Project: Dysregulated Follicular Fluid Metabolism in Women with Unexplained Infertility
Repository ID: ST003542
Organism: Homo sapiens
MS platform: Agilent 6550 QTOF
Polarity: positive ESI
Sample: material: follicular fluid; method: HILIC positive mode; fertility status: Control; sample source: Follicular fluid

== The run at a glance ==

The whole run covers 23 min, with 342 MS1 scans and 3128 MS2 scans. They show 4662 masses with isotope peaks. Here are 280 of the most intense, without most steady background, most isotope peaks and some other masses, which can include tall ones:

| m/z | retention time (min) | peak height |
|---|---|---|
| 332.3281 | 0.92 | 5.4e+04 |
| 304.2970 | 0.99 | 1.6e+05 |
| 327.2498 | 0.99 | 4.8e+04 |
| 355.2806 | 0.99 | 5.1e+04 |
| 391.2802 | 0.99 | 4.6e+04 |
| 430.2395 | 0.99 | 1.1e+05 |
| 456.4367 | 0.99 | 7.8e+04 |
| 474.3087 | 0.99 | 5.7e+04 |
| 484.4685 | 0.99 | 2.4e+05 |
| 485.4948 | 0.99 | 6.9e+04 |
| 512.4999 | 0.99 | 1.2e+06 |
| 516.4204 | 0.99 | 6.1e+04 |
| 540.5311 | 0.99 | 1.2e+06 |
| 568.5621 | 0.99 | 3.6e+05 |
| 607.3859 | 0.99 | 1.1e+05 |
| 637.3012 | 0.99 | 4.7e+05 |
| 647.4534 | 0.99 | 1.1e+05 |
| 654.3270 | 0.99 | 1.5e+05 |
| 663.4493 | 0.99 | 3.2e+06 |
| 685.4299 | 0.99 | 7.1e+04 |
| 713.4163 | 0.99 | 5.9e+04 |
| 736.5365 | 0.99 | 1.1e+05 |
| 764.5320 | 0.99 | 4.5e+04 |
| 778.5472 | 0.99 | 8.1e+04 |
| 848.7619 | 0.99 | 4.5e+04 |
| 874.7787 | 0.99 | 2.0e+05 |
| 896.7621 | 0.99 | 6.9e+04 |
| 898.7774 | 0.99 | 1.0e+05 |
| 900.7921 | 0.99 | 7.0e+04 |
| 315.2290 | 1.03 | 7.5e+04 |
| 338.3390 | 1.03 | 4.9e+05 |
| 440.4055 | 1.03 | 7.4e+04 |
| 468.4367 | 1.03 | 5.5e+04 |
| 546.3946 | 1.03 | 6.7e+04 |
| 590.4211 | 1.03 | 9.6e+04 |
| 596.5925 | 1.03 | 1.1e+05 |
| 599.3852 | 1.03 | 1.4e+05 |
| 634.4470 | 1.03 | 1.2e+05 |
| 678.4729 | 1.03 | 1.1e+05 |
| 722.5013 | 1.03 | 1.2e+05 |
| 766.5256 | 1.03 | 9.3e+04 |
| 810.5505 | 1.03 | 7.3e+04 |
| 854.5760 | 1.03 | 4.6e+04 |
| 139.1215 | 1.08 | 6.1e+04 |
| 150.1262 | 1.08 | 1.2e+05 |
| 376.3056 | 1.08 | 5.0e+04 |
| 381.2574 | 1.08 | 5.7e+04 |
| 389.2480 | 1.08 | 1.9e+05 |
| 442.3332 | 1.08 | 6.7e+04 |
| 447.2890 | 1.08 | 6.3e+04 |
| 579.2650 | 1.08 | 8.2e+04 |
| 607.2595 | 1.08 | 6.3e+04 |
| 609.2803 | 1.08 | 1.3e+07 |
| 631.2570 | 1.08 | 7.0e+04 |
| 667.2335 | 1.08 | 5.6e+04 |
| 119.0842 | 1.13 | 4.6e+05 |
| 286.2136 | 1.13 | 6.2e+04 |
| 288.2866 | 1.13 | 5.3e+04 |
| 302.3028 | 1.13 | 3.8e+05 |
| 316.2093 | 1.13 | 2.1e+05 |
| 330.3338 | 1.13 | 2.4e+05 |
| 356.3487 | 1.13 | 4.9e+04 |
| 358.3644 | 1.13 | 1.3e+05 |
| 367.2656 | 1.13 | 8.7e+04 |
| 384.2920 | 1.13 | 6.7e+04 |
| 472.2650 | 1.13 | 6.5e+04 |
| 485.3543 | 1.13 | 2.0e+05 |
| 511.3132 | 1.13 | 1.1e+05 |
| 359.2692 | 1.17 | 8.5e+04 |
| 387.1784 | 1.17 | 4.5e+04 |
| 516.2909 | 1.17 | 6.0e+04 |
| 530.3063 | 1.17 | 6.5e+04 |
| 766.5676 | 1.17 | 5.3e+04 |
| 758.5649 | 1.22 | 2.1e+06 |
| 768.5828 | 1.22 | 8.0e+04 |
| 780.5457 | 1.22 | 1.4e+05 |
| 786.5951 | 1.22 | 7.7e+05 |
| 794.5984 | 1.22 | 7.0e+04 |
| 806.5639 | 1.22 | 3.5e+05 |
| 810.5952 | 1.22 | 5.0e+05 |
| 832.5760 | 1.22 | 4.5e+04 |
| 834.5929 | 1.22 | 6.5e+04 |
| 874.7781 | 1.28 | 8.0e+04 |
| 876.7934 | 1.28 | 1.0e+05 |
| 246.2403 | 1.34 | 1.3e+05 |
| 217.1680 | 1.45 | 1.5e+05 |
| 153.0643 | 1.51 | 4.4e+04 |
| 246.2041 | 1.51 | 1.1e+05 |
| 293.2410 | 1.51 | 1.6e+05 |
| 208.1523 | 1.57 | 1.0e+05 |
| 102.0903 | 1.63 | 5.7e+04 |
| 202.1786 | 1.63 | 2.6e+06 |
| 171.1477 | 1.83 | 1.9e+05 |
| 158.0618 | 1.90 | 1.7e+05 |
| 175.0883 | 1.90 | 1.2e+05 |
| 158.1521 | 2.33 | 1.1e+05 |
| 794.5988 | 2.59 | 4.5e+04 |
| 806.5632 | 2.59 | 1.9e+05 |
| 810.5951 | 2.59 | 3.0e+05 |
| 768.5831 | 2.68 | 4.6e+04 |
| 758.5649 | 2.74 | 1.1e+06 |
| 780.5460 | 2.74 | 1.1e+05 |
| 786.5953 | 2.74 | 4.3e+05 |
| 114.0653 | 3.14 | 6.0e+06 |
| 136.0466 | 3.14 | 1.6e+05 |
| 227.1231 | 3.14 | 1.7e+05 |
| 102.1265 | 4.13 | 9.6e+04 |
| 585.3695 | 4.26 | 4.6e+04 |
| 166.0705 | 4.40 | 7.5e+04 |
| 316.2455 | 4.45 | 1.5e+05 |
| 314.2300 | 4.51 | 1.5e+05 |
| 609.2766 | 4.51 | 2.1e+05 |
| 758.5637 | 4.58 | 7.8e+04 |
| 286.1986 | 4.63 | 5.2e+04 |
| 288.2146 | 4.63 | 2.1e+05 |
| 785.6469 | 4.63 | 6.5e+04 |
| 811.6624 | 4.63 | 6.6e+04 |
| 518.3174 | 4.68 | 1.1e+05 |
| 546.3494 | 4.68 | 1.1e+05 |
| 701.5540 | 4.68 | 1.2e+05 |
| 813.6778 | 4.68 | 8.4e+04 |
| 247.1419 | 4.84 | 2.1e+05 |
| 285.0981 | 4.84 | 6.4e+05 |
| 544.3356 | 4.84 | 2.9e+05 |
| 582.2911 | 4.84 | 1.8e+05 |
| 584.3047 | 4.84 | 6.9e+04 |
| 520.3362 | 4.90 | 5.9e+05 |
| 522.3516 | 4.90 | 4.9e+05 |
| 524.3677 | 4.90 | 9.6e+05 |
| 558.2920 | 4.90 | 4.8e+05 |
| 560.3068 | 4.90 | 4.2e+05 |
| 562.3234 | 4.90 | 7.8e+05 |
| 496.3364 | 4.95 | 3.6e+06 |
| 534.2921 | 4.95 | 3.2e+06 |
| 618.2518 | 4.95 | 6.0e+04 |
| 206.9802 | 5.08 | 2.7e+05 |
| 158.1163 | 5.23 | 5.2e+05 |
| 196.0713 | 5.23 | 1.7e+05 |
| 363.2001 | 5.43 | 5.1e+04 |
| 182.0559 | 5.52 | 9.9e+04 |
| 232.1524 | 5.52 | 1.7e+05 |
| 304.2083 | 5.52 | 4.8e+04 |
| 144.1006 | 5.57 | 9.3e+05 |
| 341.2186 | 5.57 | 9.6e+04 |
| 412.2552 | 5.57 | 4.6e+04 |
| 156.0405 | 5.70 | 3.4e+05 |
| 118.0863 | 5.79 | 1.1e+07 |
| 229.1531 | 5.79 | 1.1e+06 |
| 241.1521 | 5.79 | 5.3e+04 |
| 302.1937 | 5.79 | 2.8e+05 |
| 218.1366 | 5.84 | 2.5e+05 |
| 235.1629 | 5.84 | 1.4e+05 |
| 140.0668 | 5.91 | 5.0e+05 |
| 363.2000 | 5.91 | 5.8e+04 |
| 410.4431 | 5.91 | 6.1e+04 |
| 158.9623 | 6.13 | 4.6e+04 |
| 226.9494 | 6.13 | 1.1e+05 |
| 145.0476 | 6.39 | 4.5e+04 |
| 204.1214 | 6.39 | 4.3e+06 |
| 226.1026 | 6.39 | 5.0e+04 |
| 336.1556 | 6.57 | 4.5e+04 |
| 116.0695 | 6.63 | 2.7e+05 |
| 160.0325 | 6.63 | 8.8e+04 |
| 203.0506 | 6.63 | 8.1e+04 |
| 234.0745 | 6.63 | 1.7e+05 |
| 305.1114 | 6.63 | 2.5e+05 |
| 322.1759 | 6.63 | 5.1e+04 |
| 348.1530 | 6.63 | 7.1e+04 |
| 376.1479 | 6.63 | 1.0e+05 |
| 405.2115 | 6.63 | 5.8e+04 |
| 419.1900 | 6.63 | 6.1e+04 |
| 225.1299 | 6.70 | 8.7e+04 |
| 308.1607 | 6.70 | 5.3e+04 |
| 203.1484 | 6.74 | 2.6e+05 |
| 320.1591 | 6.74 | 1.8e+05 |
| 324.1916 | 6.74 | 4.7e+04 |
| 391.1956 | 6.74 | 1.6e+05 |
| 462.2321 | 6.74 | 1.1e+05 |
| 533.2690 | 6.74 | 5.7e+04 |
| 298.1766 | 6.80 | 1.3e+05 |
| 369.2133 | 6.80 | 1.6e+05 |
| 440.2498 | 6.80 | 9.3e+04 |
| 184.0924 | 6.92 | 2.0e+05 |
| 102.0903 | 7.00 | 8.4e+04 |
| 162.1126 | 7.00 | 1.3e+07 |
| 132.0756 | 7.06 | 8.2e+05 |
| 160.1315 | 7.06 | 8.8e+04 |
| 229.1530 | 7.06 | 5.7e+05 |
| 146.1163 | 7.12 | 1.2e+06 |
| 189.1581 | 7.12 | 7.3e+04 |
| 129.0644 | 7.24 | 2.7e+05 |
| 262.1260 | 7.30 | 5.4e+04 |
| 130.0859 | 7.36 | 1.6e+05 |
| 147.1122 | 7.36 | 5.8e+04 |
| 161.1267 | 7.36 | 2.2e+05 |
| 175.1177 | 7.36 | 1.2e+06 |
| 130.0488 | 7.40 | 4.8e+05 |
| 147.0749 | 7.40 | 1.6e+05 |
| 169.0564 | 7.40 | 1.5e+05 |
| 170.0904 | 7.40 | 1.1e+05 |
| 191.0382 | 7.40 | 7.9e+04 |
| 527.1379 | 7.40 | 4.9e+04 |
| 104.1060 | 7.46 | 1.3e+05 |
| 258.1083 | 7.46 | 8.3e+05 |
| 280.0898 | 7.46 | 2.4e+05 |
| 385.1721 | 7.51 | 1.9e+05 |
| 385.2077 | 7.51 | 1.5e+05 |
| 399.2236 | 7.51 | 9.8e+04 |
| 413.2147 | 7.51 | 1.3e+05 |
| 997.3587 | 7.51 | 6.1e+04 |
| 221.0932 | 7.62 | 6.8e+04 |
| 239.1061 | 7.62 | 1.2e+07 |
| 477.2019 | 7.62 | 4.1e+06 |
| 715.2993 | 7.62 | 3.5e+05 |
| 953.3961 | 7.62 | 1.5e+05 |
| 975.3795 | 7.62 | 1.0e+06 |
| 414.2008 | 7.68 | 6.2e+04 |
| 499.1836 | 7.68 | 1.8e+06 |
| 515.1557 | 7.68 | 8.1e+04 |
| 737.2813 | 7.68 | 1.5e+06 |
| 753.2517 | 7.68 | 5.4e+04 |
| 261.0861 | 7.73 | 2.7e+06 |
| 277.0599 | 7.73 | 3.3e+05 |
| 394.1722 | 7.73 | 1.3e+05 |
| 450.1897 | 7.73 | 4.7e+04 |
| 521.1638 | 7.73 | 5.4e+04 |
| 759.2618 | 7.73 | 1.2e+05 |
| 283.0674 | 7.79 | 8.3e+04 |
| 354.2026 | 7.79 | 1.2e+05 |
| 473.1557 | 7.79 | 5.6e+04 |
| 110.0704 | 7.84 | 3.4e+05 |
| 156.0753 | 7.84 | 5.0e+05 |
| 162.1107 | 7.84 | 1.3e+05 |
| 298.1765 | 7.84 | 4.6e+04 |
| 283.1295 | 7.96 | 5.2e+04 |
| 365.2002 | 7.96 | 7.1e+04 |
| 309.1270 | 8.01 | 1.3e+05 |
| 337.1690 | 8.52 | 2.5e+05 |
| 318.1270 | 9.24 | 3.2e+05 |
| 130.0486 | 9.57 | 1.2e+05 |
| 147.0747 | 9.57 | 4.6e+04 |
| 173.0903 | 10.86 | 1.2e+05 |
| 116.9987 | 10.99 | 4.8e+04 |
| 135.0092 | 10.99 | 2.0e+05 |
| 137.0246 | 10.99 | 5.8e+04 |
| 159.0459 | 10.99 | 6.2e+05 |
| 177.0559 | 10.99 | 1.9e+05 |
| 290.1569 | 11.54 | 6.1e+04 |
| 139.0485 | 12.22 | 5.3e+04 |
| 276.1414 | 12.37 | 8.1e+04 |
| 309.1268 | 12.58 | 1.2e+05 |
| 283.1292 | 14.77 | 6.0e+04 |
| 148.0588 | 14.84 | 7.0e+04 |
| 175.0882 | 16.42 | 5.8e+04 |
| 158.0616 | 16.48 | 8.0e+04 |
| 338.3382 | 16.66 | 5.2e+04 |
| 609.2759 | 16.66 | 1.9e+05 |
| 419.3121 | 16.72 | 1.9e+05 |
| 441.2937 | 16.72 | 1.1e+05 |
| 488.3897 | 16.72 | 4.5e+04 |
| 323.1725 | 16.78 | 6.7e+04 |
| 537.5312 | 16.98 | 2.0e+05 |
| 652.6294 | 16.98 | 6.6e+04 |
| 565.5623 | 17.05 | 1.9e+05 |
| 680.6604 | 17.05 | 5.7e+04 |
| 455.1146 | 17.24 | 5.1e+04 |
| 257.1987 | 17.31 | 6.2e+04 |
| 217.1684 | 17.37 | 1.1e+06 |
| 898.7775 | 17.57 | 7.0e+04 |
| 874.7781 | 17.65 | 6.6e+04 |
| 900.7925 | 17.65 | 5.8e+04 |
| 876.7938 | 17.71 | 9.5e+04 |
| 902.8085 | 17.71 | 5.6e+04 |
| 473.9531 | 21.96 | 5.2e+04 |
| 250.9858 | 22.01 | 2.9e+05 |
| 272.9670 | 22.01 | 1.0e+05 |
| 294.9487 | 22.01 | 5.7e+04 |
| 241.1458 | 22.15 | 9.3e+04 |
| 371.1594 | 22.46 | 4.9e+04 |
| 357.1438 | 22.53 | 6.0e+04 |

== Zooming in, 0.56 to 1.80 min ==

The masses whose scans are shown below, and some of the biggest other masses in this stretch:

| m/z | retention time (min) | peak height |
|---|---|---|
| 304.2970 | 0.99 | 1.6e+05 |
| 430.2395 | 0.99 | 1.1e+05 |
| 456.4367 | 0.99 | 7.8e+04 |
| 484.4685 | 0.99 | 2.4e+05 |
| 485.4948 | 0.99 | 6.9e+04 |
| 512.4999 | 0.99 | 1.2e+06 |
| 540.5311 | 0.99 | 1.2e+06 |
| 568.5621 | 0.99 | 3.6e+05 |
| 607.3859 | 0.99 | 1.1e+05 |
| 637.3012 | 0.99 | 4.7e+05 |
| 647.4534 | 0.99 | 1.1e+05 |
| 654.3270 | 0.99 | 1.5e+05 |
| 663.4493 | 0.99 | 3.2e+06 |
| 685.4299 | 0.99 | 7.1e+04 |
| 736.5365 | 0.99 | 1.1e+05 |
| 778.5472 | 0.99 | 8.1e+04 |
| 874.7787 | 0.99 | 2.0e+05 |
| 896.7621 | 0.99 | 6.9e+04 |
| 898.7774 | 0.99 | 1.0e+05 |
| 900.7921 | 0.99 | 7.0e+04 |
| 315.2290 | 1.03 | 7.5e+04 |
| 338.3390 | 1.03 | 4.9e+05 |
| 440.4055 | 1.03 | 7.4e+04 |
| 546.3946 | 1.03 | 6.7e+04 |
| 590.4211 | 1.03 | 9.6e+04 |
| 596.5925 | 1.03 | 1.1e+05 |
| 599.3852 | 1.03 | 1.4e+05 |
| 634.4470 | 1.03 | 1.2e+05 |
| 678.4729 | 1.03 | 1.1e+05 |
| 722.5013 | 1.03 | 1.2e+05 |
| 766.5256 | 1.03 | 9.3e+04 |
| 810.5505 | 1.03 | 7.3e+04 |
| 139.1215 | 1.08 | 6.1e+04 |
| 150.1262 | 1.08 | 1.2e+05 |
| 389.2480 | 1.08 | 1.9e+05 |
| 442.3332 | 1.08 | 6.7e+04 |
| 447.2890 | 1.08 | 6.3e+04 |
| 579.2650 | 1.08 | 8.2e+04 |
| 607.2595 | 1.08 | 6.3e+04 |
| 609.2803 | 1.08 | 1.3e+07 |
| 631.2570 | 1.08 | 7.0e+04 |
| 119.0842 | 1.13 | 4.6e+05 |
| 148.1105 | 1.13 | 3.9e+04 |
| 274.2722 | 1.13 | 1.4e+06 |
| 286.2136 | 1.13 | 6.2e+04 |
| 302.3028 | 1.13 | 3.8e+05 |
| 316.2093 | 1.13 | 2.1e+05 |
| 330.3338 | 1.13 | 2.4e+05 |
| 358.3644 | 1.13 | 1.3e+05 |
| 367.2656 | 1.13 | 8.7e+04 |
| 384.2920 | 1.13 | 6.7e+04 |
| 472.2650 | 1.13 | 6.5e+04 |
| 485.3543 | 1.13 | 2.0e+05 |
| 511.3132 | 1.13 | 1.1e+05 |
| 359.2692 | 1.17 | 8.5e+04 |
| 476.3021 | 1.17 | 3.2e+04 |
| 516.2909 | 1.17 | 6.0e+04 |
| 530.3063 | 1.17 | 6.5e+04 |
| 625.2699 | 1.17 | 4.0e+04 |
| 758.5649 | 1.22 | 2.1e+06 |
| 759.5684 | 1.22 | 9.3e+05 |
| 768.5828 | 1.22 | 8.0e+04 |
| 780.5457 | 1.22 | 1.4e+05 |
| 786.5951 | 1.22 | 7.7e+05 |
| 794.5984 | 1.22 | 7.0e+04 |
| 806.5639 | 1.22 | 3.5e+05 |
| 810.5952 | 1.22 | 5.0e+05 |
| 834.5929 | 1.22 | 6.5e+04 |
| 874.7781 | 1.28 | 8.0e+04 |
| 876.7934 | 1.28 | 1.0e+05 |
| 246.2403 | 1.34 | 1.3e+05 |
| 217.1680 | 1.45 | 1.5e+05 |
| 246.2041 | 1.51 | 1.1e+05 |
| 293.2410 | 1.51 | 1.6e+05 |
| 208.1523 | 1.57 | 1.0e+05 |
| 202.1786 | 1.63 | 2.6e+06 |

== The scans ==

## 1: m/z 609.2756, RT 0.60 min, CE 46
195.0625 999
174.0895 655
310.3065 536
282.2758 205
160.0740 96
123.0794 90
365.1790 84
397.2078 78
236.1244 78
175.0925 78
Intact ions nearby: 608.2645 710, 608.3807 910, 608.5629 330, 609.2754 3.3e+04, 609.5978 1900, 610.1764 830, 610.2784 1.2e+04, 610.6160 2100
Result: [M+H]+ of C33H40N2O9: Reserpine, COC(=O)C1C2CC3c4[nH]c5cc(OC)ccc5c4CCN3CC2CC(OC(=O)c2cc(OC)c(OC)c(OC)c2)C1OC, or an isomer much like it. (p = 0.96).
Possible structures for C33H40N2O9 [M+H]+ (probability): Reserpine, COC(=O)C1C2CC3c4[nH]c5cc(OC)ccc5c4CCN3CC2CC(OC(=O)c2cc(OC)c(OC)c(OC)c2)C1OC (0.36); Methoserpidine, COC(=O)C1C2CC3c4[nH]c5ccc(OC)cc5c4CCN3CC2CC(OC(=O)c2cc(OC)c(OC)c(OC)c2)C1OC (0.12); none of these (0.52)
Peak formulas, by exact mass: 123.0794 C8H11O+; 160.0740 C10H10NO+; 174.0895 C11H12NO+; 195.0625 C10H11O4+; 365.1790 C16H29O9+; 397.2078 C23H29N2O4+

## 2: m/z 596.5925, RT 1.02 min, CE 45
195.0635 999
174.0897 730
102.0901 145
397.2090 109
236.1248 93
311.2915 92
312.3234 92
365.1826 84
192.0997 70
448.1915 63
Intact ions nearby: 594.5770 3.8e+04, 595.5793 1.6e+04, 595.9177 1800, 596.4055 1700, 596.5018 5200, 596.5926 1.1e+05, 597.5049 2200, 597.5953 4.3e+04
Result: Tentative composition C38H78NO3+. The call may need more than this one scan. Some main peaks are unassigned, so the spectrum may be mixed.

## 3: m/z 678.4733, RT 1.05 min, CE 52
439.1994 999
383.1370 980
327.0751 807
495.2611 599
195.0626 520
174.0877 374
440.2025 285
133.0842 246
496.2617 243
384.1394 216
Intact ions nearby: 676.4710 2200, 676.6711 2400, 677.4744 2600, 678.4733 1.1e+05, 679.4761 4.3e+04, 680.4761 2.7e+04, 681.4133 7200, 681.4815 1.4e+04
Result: Unassigned.

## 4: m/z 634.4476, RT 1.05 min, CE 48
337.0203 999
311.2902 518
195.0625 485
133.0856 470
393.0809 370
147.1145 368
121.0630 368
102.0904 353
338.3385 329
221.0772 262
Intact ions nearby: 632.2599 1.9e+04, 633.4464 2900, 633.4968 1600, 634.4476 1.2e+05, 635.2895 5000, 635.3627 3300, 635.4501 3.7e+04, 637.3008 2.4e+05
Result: Tentative composition C33H64NO10+.

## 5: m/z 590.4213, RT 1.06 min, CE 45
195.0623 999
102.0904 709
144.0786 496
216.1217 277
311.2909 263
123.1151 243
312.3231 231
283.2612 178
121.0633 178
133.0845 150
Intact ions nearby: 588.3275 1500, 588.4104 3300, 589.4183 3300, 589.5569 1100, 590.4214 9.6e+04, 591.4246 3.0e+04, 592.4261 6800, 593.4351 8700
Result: By mass alone: 123.1151 C9H15+.

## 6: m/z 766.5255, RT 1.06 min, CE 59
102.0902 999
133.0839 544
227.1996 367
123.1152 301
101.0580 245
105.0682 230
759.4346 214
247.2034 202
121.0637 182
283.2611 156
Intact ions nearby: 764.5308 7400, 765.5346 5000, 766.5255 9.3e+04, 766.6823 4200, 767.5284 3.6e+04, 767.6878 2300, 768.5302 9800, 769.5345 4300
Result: By mass alone: 123.1152 C9H15+, 105.0682 C8H9+.

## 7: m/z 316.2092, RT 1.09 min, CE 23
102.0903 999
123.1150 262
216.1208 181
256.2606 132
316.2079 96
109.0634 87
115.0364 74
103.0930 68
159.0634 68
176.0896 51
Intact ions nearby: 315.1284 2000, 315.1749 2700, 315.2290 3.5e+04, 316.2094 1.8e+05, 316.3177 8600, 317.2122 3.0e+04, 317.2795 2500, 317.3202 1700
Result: Tentatively COC(=O)CCC(=O)OCCN1C(C)(C)CC(O)CC1(C)C (C16H29NO5, [M+H]+). (p = 0.68).
Possible structures for C16H29NO5 [M+H]+ (probability): COC(=O)CCC(=O)OCCN1C(C)(C)CC(O)CC1(C)C (0.68); none of these (0.32)
Peak formulas, by exact mass: 102.0903 C5H12NO+; 109.0634 C7H9O+; 123.1150 C9H15+; 159.0634 C7H11O4+; 176.0896 C7H14NO4+; 216.1208 C10H18NO4+; 316.2079 precursor

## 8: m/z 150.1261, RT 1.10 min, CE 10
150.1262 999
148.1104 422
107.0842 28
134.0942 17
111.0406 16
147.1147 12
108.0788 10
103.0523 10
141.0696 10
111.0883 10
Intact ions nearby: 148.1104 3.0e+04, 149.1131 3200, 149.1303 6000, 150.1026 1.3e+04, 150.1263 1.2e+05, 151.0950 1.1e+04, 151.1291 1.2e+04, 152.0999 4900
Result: The ion is C10H16N+. A better scan would help confirm this.

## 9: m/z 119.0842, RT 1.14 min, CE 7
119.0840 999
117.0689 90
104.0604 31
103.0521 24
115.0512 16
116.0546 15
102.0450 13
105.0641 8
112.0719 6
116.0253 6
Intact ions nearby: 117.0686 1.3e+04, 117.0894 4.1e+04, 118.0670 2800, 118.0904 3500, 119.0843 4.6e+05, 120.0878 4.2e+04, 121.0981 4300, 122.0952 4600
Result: The ion is C9H11+. A better scan would help confirm this.

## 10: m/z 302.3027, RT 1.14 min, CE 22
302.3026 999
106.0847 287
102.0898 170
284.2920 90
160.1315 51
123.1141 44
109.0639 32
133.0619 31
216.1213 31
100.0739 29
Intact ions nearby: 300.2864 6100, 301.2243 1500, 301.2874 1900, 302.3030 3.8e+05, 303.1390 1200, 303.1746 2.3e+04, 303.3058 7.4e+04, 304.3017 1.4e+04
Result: The ion is C18H40NO2+. (p = 0.92).
Peak formulas, by exact mass: 100.0739 C5H10NO+; 102.0898 C5H12NO+; 106.0847 C4H12NO2+; 160.1315 C8H18NO2+; 284.2920 C18H38NO+ (loss of H2O); 302.3026 precursor

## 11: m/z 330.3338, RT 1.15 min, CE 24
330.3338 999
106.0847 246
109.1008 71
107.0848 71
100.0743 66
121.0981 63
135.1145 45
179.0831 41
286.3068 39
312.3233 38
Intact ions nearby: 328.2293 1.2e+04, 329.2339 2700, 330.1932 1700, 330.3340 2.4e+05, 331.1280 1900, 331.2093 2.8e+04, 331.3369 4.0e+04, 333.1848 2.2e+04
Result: Tentative composition C20H44NO2+. (p = 0.86).
Possible structures for C20H40O2 [M+NH4]+ (probability): eicosanoate, CCCCCCCCCCCCCCCCCCCC(=O)O (0.25); Methyl nonadecanoate, CCCCCCCCCCCCCCCCCCC(=O)OC (0.06); none of these (0.69)
Peak formulas, by exact mass: 100.0743 C5H10NO+; 106.0847 C4H12NO2+; 107.0848 C8H11+; 109.1008 C8H13+; 286.3068 C18H40NO+ (loss of C2H4O); 312.3233 C20H42NO+ (loss of H2O); 330.3338 precursor

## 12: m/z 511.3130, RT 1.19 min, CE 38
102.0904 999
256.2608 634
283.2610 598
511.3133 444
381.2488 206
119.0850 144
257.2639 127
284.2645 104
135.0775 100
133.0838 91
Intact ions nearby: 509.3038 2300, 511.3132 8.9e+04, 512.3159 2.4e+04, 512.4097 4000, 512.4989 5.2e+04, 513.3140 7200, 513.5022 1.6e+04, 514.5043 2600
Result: By mass alone: 119.0850 C9H11+.

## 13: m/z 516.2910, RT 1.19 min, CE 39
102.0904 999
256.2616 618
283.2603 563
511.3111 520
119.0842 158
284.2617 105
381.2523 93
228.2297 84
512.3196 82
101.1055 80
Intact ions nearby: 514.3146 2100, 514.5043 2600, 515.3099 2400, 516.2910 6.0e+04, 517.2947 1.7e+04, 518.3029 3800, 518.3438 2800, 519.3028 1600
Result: By mass alone: 119.0842 C9H11+.

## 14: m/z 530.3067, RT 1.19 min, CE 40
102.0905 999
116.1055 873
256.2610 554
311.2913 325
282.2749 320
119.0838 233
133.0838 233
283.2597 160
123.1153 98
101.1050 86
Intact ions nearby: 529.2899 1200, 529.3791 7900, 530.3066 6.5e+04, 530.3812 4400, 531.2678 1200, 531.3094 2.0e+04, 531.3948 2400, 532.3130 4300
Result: By mass alone: 123.1153 C9H15+, 119.0838 C9H11+.

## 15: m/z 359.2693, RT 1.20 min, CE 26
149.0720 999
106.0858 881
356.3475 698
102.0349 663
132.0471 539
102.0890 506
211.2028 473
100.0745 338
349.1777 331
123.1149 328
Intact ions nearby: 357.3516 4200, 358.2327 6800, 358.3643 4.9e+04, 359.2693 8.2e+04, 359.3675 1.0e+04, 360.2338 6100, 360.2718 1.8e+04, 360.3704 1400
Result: Tentative composition C22H40KO+. Another ion of the same compound would help confirm this.

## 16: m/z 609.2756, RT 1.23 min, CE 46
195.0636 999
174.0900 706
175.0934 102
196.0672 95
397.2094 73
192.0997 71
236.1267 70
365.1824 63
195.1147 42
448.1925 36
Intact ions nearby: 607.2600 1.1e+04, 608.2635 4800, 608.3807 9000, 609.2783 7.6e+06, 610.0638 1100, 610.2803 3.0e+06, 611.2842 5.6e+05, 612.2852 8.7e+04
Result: [M+H]+ of Reserpine (C33H40N2O9); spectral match. COC(=O)C1C2CC3c4[nH]c5cc(OC)ccc5c4CCN3CC2CC(OC(=O)c2cc(OC)c(OC)c(OC)c2)C1OC. Class: Yohimbine alkaloids.
Peak formulas, by exact mass: 174.0900 C11H12NO+; 192.0997 C11H14NO2+; 195.0636 C10H11O4+; 236.1267 C13H18NO3+; 365.1824 C22H25N2O3+; 397.2094 C23H29N2O4+; 448.1925 C23H30NO8+

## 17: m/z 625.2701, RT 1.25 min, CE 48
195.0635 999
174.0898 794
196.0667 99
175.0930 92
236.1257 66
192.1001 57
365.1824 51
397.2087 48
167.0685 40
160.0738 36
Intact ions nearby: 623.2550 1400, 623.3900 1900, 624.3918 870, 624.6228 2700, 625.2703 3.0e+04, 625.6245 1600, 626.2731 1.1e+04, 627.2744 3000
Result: Likely formula C33H40N2O10 ([M+H]+, ion C33H41N2O10+). (p = 1.00).
Peak formulas, by exact mass: 167.0685 C9H11O3+; 174.0898 C11H12NO+; 192.1001 C11H14NO2+; 195.0635 C10H11O4+; 236.1257 C13H18NO3+; 365.1824 C22H25N2O3+; 397.2087 C23H29N2O4+

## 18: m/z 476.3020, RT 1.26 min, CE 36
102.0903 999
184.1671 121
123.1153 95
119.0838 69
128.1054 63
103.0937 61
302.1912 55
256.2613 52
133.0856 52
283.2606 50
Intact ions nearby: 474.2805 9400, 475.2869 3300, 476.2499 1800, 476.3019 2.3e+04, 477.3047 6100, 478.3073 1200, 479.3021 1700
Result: By mass alone: 133.0856 C6H13O3+, 123.1153 C9H15+, 119.0838 C9H11+.

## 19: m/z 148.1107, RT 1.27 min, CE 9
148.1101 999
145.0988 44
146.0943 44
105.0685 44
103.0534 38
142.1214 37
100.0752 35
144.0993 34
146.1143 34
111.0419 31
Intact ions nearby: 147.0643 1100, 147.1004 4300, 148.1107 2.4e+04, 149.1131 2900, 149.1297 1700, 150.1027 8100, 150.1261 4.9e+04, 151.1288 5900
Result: Tentative composition C10H14N+.

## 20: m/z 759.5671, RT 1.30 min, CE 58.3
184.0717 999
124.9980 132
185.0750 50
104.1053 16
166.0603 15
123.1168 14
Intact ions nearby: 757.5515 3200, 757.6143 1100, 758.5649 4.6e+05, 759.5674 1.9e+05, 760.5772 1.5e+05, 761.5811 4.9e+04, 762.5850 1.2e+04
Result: Likely the lipid PC 34:2 (C42H80NO8P, [M+H]+). What was isolated is the M+1 isotope of that ion. (p = 0.76)

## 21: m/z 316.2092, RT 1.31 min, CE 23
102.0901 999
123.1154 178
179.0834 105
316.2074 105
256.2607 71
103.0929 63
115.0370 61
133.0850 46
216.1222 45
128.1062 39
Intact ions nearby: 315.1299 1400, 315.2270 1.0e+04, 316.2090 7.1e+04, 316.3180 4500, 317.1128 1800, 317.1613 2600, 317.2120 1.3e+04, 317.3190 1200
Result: Likely formula C16H29NO5 ([M+H]+, ion C16H30NO5+). (p = 0.86).
Possible structures for C16H29NO5 [M+H]+ (probability): COC(=O)CCC(=O)OCCN1C(C)(C)CC(O)CC1(C)C (0.06); CC1(C)CC(OC(=O)CCCC(=O)O)CC(C)(C)N1CCO (in silico) (0.03); COC(=O)CCC(=O)OC1CC(C)(C)N(CCO)C(C)(C)C1 (in silico) (0.03); none of these (0.88)
Peak formulas, by exact mass: 102.0901 C5H12NO+; 115.0370 C5H7O3+; 123.1154 C9H15+; 133.0850 C6H13O3+; 216.1222 C10H18NO4+; 316.2074 precursor

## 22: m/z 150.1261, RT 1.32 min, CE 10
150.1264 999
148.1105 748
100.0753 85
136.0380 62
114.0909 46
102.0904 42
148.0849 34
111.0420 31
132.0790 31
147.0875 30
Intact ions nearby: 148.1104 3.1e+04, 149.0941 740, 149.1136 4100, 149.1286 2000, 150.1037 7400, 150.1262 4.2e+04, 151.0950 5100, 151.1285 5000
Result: The ion is C10H16N+. A better scan would help confirm this.

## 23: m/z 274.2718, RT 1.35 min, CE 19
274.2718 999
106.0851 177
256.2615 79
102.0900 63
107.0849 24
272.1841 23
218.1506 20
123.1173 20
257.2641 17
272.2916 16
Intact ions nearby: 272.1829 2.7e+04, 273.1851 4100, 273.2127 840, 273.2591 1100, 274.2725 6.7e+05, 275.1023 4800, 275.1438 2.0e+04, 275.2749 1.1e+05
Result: The ion is C16H36NO2+. (p = 0.99).
Peak formulas, by exact mass: 102.0900 C5H12NO+; 106.0851 C4H12NO2+; 107.0849 C8H11+; 256.2615 C16H34NO+ (loss of H2O); 274.2718 precursor

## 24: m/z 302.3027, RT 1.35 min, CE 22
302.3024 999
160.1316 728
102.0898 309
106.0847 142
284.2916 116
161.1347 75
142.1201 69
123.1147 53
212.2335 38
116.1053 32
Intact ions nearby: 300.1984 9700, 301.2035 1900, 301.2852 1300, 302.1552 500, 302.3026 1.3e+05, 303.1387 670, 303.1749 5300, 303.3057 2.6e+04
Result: The ion is C18H40NO2+. A better scan would help confirm this. (p = 0.98).
Peak formulas, by exact mass: 160.1316 C8H18NO2+; 284.2916 C18H38NO+ (loss of H2O); 302.3024 precursor

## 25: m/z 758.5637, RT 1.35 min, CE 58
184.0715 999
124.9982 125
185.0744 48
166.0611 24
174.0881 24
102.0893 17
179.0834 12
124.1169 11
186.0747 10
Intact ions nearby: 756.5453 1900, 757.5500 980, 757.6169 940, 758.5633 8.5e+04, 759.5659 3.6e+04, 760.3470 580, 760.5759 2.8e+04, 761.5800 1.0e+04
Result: Lipid: PC 34:2 (C42H80NO8P, [M+H]+).
Peak formulas, by exact mass: 124.9982 C2H6O4P+; 184.0715 C5H15NO4P+

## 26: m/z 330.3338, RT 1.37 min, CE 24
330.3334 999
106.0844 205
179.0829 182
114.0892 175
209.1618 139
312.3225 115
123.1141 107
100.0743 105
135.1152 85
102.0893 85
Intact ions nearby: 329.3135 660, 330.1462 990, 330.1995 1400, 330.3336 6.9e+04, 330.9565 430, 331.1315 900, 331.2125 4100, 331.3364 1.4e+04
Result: Tentative composition C20H44NO2+. A better scan would help confirm this.

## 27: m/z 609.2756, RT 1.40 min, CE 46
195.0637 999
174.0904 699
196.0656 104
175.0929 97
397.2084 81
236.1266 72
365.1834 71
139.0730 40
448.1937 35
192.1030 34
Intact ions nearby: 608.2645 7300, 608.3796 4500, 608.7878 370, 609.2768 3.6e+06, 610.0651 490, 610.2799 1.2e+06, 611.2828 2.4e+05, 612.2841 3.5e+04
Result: Reserpine, C33H40N2O9, [M+H]+, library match (level 2). SMILES COC(=O)C1C2CC3c4[nH]c5cc(OC)ccc5c4CCN3CC2CC(OC(=O)c2cc(OC)c(OC)c(OC)c2)C1OC. Belongs to Alkaloids and derivatives / Yohimbine alkaloids.
Peak formulas, by exact mass: 174.0904 C11H12NO+; 195.0637 C10H11O4+; 236.1266 C13H18NO3+; 365.1834 C22H25N2O3+; 397.2084 C23H29N2O4+; 448.1937 C23H30NO8+

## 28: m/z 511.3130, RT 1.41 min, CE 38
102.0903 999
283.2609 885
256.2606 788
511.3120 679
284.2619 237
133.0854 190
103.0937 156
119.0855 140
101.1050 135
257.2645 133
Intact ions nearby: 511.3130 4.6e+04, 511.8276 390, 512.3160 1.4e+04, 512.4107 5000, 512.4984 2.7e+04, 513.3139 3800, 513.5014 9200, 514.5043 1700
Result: By mass alone: 133.0854 C6H13O3+.

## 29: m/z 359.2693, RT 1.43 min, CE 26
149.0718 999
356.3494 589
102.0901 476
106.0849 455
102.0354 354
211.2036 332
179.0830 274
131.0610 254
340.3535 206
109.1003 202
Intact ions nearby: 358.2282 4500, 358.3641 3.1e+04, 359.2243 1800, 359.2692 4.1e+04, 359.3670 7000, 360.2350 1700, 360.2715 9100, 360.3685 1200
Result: By mass alone: 109.1003 C8H13+, 106.0849 C4H12NO2+.

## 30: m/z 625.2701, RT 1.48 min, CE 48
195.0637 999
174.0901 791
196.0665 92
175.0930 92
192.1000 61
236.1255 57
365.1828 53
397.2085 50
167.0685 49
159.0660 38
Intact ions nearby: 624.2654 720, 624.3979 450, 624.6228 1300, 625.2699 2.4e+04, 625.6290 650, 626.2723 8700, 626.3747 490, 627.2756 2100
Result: Likely formula C33H40N2O10 ([M+H]+, ion C33H41N2O10+). (p = 1.00).
Peak formulas, by exact mass: 167.0685 C9H11O3+; 174.0901 C11H12NO+; 192.1000 C11H14NO2+; 195.0637 C10H11O4+; 236.1255 C13H18NO3+; 365.1828 C22H25N2O3+; 397.2085 C23H29N2O4+

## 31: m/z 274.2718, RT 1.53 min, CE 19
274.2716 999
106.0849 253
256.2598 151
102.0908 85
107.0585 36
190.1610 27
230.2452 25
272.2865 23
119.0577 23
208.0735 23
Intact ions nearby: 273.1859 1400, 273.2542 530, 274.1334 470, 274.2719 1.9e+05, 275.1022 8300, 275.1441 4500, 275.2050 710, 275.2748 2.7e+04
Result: Tentative composition C16H36NO2+. (p = 0.86).
Possible structures (probability): Palmitic acid, CCCCCCCCCCCCCCCC(=O)O as [M+NH4]+ (0.26); Lauryldiethanolamine, CCCCCCCCCCCCN(CCO)CCO as [M+H]+ (0.11); none of these (0.63)
Peak formulas, by exact mass: 102.0908 C5H12NO+; 106.0849 C4H12NO2+; 230.2452 C14H32NO+ (loss of C2H4O); 274.2716 precursor

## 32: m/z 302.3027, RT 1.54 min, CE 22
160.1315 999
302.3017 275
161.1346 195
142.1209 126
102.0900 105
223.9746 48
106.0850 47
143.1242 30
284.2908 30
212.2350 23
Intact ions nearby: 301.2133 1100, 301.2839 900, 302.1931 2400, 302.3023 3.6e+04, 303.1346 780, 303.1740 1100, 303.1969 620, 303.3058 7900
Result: Tentative composition C18H40NO2+. A better scan would help confirm this. (p = 0.84).
Peak formulas, by exact mass: 102.0900 C5H12NO+; 106.0850 C4H12NO2+; 142.1209 C8H16NO+; 160.1315 C8H18NO2+; 302.3017 precursor

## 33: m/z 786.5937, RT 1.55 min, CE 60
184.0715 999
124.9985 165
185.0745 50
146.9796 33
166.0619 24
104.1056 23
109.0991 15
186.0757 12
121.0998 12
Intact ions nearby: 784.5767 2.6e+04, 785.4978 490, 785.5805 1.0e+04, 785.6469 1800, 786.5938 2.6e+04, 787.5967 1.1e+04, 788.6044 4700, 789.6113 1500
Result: The ion is C44H85NO8P+. (p = 1.00). Class: Glycerophospholipids.
Peak formulas, by exact mass: 124.9985 C2H6O4P+; 184.0715 C5H15NO4P+

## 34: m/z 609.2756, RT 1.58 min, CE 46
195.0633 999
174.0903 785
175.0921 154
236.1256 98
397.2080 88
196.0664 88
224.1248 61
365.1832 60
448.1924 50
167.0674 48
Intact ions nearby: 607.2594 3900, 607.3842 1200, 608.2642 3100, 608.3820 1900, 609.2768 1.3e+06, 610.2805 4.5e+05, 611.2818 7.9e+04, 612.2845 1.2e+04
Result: [M+H]+ of Reserpine (C33H40N2O9); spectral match. COC(=O)C1C2CC3c4[nH]c5cc(OC)ccc5c4CCN3CC2CC(OC(=O)c2cc(OC)c(OC)c(OC)c2)C1OC No standard was run, so an isomer is possible.
Peak formulas, by exact mass: 174.0903 C11H12NO+; 195.0633 C10H11O4+; 236.1256 C13H18NO3+; 365.1832 C22H25N2O3+; 397.2080 C23H29N2O4+; 448.1924 C23H30NO8+

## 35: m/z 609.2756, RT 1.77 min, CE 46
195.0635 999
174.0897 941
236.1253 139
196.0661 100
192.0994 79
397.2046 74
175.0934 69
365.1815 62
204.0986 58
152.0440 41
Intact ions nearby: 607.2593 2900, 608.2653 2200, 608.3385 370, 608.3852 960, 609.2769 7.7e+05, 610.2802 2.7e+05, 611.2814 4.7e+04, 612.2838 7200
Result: [M+H]+, C33H40N2O9, c1c(OC)ccc2c3c([nH]c12)C1CC2C(CC(OC(=O)c4cc(OC)c(OC)c(OC)c4)C(OC)C2C(=O)OC)CN1CC3, Reserpine [level 2]. (Alkaloids and derivatives / Yohimbine alkaloids).
Peak formulas, by exact mass: 174.0897 C11H12NO+; 192.0994 C11H14NO2+; 195.0635 C10H11O4+; 236.1253 C13H18NO3+; 365.1815 C22H25N2O3+

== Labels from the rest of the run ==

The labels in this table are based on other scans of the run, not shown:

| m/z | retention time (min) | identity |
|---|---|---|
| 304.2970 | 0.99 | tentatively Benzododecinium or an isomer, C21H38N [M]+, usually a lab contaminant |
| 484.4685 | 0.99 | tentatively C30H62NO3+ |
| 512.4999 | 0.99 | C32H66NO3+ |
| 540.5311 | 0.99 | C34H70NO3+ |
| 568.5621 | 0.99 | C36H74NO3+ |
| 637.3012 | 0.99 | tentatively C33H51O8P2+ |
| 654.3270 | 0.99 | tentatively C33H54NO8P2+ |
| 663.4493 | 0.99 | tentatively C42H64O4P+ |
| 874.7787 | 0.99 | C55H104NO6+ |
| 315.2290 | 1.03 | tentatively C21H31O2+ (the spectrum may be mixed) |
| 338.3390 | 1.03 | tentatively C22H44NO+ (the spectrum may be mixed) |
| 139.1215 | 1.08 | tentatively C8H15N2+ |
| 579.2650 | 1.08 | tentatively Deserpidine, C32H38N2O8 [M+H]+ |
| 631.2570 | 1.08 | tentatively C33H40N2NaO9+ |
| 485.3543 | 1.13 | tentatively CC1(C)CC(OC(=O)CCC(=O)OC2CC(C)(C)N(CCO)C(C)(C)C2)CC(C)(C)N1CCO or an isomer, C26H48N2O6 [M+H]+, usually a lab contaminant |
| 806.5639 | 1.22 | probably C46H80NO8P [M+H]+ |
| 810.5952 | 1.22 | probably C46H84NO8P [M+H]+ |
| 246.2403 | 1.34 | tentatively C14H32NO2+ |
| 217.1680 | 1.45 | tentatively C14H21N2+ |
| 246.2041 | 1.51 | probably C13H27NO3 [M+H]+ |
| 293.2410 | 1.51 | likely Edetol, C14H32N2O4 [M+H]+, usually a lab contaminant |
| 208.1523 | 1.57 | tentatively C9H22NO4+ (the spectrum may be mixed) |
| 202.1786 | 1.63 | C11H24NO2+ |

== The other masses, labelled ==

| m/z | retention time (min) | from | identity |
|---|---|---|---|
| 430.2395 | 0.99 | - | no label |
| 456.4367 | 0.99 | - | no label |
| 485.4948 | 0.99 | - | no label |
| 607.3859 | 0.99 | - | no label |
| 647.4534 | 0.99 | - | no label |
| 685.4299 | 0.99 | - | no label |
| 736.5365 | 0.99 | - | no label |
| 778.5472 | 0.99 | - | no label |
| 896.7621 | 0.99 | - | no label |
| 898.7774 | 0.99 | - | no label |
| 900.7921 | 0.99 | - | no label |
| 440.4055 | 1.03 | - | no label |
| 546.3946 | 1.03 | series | probably a PEG-type polymer or detergent, in a series 44.026 Da apart in neutral mass |
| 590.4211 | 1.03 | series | probably a PEG-type polymer or detergent, in a series 44.026 Da apart in neutral mass |
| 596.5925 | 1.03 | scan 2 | tentatively C38H78NO3+ (the spectrum may be mixed) |
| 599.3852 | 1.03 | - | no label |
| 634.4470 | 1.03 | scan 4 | tentatively C33H64NO10+, in a PEG-type series, so probably a contaminant |
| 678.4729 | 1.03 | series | probably a PEG-type polymer or detergent, in a series 44.026 Da apart in neutral mass |
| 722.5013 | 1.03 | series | probably a PEG-type polymer or detergent, in a series 44.026 Da apart in neutral mass |
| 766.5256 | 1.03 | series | probably a PEG-type polymer or detergent, in a series 44.026 Da apart in neutral mass |
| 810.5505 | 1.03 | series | probably a PEG-type polymer or detergent, in a series 44.026 Da apart in neutral mass |
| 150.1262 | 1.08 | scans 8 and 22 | probably C10H16N+ |
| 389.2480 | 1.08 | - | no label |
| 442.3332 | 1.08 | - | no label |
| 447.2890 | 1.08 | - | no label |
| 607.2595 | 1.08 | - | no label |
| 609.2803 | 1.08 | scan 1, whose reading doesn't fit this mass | no label |
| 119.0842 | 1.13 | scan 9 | probably C9H11+ |
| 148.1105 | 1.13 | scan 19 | tentatively C10H14N+ |
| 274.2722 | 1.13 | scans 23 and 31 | C16H36NO2+ |
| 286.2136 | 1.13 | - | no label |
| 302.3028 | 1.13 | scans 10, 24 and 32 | C18H40NO2+ |
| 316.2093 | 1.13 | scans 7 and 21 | tentatively COC(=O)CCC(=O)OCCN1C(C)(C)CC(O)CC1(C)C, C16H29NO5 [M+H]+, usually a lab contaminant |
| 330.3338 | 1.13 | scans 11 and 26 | tentatively C20H44NO2+ |
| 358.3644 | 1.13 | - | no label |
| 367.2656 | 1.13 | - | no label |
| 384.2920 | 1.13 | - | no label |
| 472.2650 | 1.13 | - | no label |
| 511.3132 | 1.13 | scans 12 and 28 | no label |
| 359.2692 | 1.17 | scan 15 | tentatively C22H40KO+ |
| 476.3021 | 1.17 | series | probably a PEG-type polymer or detergent, in a series 44.026 Da apart in neutral mass |
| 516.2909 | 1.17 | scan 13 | no label |
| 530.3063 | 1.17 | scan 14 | no label |
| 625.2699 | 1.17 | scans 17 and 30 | probably C33H40N2O10 [M+H]+ |
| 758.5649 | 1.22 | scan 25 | PC 34:2, C42H80NO8P [M+H]+ |
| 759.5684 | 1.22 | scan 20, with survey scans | probably an isotope peak of 758.5649 |
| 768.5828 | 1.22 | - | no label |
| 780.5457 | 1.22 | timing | probably [M+Na]+ of the molecule that gives 758.5649 (PC 34:2) |
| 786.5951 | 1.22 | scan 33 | C44H85NO8P+ |
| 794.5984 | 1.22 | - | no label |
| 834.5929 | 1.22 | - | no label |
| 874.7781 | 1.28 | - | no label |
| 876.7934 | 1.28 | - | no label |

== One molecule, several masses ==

- At 1.22 min, 2 masses probably come from one molecule, PC 34:2 (C42H80NO8P): 758.5649 [M+H]+ and 780.5457 [M+Na]+.